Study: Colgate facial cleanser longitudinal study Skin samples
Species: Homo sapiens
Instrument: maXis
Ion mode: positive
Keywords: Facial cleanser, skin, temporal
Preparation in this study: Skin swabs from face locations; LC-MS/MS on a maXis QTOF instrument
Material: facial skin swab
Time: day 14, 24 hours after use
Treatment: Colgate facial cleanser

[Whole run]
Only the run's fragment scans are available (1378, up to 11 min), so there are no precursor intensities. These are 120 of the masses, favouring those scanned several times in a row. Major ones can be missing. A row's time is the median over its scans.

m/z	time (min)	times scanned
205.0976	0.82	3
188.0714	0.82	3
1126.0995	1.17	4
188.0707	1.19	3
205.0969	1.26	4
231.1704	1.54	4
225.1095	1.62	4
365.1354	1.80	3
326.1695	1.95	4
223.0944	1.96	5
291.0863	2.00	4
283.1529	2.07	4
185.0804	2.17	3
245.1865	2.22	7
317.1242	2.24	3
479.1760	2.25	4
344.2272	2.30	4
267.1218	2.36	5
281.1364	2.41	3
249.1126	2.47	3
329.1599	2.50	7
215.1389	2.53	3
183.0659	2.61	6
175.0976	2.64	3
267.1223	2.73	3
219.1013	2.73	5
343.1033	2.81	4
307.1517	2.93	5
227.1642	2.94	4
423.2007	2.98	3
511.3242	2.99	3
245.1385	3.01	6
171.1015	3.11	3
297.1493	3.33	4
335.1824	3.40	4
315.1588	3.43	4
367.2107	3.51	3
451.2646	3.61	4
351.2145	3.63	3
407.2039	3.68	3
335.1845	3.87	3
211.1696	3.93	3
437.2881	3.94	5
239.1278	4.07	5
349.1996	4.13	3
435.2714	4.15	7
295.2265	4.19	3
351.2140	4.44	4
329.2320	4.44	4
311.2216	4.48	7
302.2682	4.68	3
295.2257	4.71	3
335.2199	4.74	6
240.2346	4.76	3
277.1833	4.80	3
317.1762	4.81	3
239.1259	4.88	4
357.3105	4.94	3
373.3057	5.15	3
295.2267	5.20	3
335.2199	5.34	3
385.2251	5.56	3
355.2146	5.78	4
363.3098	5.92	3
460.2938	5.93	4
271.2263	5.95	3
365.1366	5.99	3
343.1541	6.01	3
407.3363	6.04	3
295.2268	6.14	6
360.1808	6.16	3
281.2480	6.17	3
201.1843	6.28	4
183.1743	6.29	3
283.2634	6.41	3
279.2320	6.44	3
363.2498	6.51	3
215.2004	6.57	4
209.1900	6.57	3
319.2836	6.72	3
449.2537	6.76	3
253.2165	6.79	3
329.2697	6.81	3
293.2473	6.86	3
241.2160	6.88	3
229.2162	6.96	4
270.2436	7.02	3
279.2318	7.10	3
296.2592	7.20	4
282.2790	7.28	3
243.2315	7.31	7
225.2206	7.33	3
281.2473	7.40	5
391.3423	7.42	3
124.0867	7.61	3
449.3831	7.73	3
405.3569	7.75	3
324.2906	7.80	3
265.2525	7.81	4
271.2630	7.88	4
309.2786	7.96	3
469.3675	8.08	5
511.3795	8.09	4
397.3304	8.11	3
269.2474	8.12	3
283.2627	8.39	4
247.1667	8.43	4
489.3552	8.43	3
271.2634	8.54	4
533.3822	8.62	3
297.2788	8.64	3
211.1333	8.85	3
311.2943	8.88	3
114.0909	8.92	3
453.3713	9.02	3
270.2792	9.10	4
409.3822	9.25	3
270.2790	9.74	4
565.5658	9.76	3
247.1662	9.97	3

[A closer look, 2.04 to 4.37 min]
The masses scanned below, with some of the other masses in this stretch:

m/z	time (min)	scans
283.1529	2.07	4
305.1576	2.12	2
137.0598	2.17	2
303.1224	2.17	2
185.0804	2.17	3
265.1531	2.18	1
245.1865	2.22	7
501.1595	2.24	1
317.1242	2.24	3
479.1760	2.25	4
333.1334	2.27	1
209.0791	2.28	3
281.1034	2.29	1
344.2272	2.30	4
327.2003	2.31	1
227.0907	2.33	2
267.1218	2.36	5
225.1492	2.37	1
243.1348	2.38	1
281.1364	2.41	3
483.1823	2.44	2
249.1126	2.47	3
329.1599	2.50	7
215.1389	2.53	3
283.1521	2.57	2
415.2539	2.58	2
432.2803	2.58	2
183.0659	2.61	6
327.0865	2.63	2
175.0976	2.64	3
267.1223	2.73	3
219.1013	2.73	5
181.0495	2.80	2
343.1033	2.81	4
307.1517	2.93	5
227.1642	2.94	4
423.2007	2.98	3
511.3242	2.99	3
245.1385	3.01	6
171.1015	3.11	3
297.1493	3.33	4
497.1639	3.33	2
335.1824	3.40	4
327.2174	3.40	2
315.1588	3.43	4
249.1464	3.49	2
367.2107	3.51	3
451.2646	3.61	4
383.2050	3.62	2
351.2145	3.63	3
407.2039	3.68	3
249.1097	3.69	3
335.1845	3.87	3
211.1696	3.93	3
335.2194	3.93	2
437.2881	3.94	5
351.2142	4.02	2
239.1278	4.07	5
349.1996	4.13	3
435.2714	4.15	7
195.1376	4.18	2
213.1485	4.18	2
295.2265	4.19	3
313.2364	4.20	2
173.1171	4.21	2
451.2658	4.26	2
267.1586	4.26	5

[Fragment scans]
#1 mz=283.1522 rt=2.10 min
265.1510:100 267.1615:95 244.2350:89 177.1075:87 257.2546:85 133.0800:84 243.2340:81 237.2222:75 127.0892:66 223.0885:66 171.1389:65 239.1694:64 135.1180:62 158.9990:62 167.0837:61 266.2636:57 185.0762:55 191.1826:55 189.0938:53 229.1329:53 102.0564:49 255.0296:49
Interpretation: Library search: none. No formula scored well. By mass alone: 171.1389 C10H19O2+.

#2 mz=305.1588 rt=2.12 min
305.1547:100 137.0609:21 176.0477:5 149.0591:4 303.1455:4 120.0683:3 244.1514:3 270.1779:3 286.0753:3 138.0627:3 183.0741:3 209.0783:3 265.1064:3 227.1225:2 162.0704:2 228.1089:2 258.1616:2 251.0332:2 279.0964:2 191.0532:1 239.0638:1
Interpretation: Composition C12H26NaO7+; not identified further. Another ion of the same compound would help confirm this.

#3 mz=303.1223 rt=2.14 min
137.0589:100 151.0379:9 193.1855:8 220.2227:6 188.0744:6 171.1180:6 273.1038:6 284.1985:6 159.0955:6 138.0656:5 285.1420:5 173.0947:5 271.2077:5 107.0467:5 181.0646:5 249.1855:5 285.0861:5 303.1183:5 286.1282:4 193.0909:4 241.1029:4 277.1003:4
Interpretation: Ion C17H19O5+, likely [M+H]+ of C17H18O5; structure open.
Peaks:
- 137.0589 C8H9O2+
- 151.0379 C8H7O3+
- 171.1180 C13H15+
- 173.0947 C12H13O+
- 181.0646 C13H9O+

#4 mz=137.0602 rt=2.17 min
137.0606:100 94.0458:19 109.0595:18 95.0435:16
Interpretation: Best ion formula, uncertain: C8H9O2+. May be an in-source fragment.

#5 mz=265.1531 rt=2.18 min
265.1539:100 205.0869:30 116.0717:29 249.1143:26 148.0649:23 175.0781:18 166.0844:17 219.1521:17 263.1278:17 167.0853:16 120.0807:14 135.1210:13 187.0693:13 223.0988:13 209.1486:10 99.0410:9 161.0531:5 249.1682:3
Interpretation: Best ion formula, uncertain: C14H21N2O3+. A better scan would help confirm this.

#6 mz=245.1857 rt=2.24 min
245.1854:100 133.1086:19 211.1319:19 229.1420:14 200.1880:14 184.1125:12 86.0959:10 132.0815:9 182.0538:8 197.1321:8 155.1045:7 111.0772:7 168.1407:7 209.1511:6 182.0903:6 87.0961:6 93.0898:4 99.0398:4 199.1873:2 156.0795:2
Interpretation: Composition C12H25N2O3+; not identified further. A better scan would help confirm this.

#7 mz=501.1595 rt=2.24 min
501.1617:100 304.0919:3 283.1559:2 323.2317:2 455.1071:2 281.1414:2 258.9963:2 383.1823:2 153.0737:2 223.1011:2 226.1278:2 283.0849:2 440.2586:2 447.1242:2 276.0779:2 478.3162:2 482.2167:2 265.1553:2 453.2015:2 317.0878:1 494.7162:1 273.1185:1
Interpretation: Best ion formula, uncertain: C20H30NaO13+. A better scan would help confirm this.

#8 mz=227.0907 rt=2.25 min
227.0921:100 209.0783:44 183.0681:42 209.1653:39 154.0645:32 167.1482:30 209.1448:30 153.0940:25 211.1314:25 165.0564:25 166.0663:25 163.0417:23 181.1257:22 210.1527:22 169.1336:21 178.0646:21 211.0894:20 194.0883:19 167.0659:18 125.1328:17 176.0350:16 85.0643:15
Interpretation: Best ion formula, uncertain: C11H15O5+. A better scan would help confirm this. Some main peaks are unassigned, so the spectrum may be mixed.

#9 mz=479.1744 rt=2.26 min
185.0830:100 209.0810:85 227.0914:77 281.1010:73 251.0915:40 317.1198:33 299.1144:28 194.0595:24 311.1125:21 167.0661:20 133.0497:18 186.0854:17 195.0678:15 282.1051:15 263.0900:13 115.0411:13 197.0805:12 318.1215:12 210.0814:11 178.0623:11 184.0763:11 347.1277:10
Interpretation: Composition C20H31O13+; not identified further.
Peaks:
- 133.0497 C5H9O4+
- 197.0805 C10H13O4+
- 209.0810 C11H13O4+
- 227.0914 C11H15O5+
- 251.0915 C13H15O5+
- 263.0900 C14H15O5+
- 281.1010 C14H17O6+
- 299.1144 C14H19O7+
- 311.1125 C15H19O7+

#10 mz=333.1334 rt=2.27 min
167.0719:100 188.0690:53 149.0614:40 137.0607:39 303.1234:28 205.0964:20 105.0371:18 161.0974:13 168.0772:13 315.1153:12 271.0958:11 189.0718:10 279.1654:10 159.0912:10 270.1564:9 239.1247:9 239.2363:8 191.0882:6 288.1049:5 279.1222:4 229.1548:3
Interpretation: Composition C18H21O6+; not identified further. A better scan would help confirm this. Some main peaks are unassigned, so the spectrum may be mixed.

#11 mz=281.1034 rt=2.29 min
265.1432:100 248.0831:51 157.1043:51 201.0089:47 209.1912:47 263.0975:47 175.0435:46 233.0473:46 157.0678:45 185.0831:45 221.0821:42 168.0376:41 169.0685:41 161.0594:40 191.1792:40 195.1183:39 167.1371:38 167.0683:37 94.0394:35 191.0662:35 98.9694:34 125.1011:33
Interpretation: Best ion formula, uncertain: C14H17O6+. A better scan would help confirm this. Some main peaks are unassigned, so the spectrum may be mixed.

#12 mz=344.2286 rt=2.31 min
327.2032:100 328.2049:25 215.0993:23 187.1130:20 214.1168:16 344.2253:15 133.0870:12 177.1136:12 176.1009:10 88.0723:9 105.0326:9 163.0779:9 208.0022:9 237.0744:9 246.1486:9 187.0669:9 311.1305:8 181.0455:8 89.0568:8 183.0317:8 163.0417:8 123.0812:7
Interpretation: [M+NH4]+ of C14H30O8; best candidate, uncertain: heptaethylene glycol, OCCOCCOCCOCCOCCOCCOCCO. A better scan would help confirm this.
Peaks:
- 105.0326 C7H5O+
- 123.0812 C8H11O+
- 133.0870 C6H13O3+
- 187.1130 C13H15O+
- 327.2032 C14H31O8+
- 344.2253 precursor
Ranked candidates for C14H30O8 [M+NH4]+:
- 0.56 heptaethylene glycol, OCCOCCOCCOCCOCCOCCOCCO
- 0.44 other

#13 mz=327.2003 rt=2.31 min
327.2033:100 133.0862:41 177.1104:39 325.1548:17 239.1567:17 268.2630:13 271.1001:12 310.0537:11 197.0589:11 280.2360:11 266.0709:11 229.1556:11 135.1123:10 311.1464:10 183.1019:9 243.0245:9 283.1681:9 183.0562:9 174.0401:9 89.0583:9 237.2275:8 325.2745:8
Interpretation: Comes out with scan 12, and the two masses fit one molecule, C14H30O8, as [M+NH4]+ there and [M+H]+ here. [M+H]+ of C14H30O8; best candidate, uncertain: heptaethylene glycol, OCCOCCOCCOCCOCCOCCOCCO.

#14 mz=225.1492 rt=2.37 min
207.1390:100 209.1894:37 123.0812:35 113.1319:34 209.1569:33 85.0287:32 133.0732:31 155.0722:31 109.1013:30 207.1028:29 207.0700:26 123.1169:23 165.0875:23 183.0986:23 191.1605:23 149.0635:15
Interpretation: Best ion formula, uncertain: C13H21O3+.

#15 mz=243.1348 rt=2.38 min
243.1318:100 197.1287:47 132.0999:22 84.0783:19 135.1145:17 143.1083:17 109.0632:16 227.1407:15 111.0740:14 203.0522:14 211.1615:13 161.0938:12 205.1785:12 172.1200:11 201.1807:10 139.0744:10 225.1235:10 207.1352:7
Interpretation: Composition C11H19N2O4+; not identified further. A better scan would help confirm this.

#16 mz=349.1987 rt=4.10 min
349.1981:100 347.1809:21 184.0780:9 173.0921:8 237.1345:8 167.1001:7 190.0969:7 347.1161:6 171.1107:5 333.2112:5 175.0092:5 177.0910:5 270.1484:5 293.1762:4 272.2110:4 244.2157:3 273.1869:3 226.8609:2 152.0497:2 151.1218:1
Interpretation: Best ion formula, uncertain: C20H29O5+. A better scan would help confirm this.

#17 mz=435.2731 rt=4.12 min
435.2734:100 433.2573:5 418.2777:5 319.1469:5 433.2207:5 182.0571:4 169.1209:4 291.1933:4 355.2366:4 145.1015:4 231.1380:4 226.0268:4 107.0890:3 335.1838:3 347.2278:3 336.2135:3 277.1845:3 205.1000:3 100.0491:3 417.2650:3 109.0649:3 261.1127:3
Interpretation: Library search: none. No formula scored well. Mass differences fit H2O to 417.2650. By mass alone: 145.1015 C11H13+, 100.0491 C3H6N3O+.

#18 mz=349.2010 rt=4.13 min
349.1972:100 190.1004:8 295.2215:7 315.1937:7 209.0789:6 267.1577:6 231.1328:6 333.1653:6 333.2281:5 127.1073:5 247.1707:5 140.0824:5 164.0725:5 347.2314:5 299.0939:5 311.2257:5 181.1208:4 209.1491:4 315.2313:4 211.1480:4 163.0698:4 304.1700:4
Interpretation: Best ion formula, uncertain: C20H29O5+.

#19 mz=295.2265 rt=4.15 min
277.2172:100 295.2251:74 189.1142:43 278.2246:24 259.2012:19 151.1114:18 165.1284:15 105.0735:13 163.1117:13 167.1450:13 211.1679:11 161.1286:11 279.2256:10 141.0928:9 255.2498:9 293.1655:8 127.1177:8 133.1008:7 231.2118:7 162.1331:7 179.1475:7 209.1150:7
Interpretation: Ion C18H31O3+, likely [M+H]+ of C18H30O3; structure open.
Peaks:
- 133.1008 C10H13+
- 151.1114 C10H15O+
- 163.1117 C11H15O+
- 165.1284 C11H17O+
- 211.1679 C13H23O2+
- 231.2118 C17H27+
- 277.2172 C18H29O2+
- 295.2251 precursor

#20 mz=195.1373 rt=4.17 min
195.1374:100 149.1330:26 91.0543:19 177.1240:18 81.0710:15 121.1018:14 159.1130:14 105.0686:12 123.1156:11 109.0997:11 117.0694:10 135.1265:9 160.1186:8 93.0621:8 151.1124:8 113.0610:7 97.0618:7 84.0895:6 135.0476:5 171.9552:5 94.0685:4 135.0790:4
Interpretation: Ion C12H19O2+, likely [M+H]+ of C12H18O2; structure open.
Peaks:
- 81.0710 C6H9+
- 91.0543 C7H7+
- 105.0686 C8H9+
- 109.0997 C8H13+
- 117.0694 C9H9+
- 121.1018 C9H13+
- 123.1156 C9H15+
- 135.0790 C9H11O+
- 149.1330 C11H17+
- 151.1124 C10H15O+
- 195.1374 precursor
Ranked candidates for C12H18O2 [M+H]+:
- 0.32 Sedanolide, CCCCC1OC(=O)C2=CCCCC21
- 0.13 Cnidilide, CCCCC1OC(=O)C2C=CCCC12
- 0.11 5-(3,3-dimethylcyclopentyl)-3-methylideneoxolan-2-one, C=C1CC(C2CCC(C)(C)C2)OC1=O
- 0.08 C=C1C(=O)OCC2CCCCC12CC
- 0.36 other

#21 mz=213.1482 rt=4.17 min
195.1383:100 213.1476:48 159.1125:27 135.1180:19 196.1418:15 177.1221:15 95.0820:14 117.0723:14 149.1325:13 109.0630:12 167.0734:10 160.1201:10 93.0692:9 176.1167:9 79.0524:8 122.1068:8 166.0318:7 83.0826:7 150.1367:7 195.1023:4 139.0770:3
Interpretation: Ion C12H21O3+, likely [M+H]+ of C12H20O3; structure open.

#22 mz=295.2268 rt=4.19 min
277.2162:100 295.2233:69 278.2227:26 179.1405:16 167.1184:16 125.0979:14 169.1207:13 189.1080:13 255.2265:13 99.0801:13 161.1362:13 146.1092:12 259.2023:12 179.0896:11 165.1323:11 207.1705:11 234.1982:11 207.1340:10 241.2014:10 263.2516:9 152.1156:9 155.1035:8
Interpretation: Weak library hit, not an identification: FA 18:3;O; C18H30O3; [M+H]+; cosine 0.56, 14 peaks. Formula candidates: C18H31O3+, score 0.86. Top candidate: [M+H]+ of C18H30O3. Assuming C18H31O3+: assigned ions: 277.2162 C18H29O2+, 169.1207 C10H17O2+, 99.0801 C6H11O+. Mass differences fit H2O to 277.2162.

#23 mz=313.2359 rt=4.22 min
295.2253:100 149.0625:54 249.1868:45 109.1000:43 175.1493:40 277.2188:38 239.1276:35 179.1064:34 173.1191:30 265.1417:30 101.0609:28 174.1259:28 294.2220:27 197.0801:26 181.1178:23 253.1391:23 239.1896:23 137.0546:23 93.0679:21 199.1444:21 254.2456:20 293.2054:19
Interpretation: Ion C18H33O4+, likely [M+H]+ of C18H32O4; structure open. Some main peaks are unassigned, so the spectrum may be mixed.

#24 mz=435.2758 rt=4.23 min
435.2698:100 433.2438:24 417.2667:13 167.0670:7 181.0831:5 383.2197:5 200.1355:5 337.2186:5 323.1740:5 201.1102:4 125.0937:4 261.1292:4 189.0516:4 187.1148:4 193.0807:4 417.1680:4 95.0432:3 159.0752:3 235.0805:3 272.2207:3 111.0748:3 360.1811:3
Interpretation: Best ion formula, uncertain: C25H39O6+. A better scan would help confirm this.

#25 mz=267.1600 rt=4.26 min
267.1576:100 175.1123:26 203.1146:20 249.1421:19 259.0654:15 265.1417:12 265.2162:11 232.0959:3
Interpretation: Best ion formula, uncertain: C15H23O4+. A better scan would help confirm this.

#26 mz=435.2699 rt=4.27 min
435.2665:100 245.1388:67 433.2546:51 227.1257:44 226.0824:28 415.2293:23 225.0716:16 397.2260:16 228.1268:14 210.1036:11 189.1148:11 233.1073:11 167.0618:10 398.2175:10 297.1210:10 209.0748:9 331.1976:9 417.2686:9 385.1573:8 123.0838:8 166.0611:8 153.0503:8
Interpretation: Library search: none. Formula candidates: C20H39N2O8+, score 0.08.

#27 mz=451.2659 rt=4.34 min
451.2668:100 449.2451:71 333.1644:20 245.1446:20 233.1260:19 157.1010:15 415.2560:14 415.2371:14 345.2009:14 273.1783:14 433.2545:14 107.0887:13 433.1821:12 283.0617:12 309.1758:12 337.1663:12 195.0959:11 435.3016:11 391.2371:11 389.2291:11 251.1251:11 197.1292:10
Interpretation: Best ion formula, uncertain: C23H40NaO7+. The call may need more than this one scan. Some main peaks are unassigned, so the spectrum may be mixed.

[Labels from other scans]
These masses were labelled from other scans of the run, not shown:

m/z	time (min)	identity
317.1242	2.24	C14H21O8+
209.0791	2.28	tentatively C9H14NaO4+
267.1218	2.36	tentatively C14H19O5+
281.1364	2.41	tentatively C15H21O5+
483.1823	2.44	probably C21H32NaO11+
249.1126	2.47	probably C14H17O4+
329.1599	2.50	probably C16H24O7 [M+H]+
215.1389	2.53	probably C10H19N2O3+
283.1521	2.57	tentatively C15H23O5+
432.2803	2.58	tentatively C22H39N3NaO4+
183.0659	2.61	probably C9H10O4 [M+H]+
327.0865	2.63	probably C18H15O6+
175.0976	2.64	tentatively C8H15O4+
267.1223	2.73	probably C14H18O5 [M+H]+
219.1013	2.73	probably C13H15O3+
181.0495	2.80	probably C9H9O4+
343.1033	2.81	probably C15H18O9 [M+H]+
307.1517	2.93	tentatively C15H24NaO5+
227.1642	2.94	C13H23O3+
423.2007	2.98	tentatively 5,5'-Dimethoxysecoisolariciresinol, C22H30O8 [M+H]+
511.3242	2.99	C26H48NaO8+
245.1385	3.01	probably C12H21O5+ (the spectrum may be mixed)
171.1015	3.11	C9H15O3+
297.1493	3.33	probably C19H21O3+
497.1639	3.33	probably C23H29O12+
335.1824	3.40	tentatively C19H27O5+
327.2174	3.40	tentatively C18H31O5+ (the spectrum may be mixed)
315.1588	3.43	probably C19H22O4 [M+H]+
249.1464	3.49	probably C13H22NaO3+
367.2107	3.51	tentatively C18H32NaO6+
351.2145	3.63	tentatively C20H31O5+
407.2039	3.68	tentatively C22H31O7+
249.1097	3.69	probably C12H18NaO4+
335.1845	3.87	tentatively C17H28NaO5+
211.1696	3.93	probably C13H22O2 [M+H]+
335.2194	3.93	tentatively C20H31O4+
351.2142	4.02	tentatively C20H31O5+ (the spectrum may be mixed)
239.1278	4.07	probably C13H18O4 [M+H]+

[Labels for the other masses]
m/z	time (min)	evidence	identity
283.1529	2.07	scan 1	unlabelled
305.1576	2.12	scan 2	probably C12H26NaO7+
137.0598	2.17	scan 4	tentatively C8H9O2+
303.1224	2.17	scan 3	probably C17H18O5 [M+H]+
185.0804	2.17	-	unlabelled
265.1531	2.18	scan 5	tentatively C14H21N2O3+
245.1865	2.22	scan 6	probably C12H25N2O3+
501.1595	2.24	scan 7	tentatively C20H30NaO13+
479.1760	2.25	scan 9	C20H31O13+
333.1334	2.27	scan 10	probably C18H21O6+ (the spectrum may be mixed)
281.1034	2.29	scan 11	tentatively C14H17O6+ (the spectrum may be mixed)
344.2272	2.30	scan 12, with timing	probably [M+NH4]+ of the molecule that gives 327.2003 (tentatively heptaethylene glycol), usually a lab contaminant
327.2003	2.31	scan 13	tentatively heptaethylene glycol, C14H30O8 [M+H]+, usually a lab contaminant
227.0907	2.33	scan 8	tentatively C11H15O5+ (the spectrum may be mixed)
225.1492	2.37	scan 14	tentatively C13H21O3+
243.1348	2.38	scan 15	probably C11H19N2O4+
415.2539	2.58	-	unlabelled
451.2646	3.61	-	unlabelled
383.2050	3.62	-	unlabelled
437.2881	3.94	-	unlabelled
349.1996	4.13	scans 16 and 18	tentatively C20H29O5+
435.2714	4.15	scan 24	tentatively C25H39O6+
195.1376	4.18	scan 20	probably C12H18O2 [M+H]+
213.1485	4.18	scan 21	probably C12H20O3 [M+H]+
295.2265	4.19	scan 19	probably C18H30O3 [M+H]+
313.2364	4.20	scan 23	probably C18H32O4 [M+H]+ (the spectrum may be mixed)
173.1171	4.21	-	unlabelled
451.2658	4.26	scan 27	tentatively C23H40NaO7+ (the spectrum may be mixed)
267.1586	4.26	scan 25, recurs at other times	tentatively C15H23O4+ (perhaps background, or a peak's tail)

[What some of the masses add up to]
- At 2.31 min, 2 masses probably come from one molecule, tentatively heptaethylene glycol (C14H30O8), usually a lab contaminant: 327.2003 [M+H]+ and 344.2272 [M+NH4]+.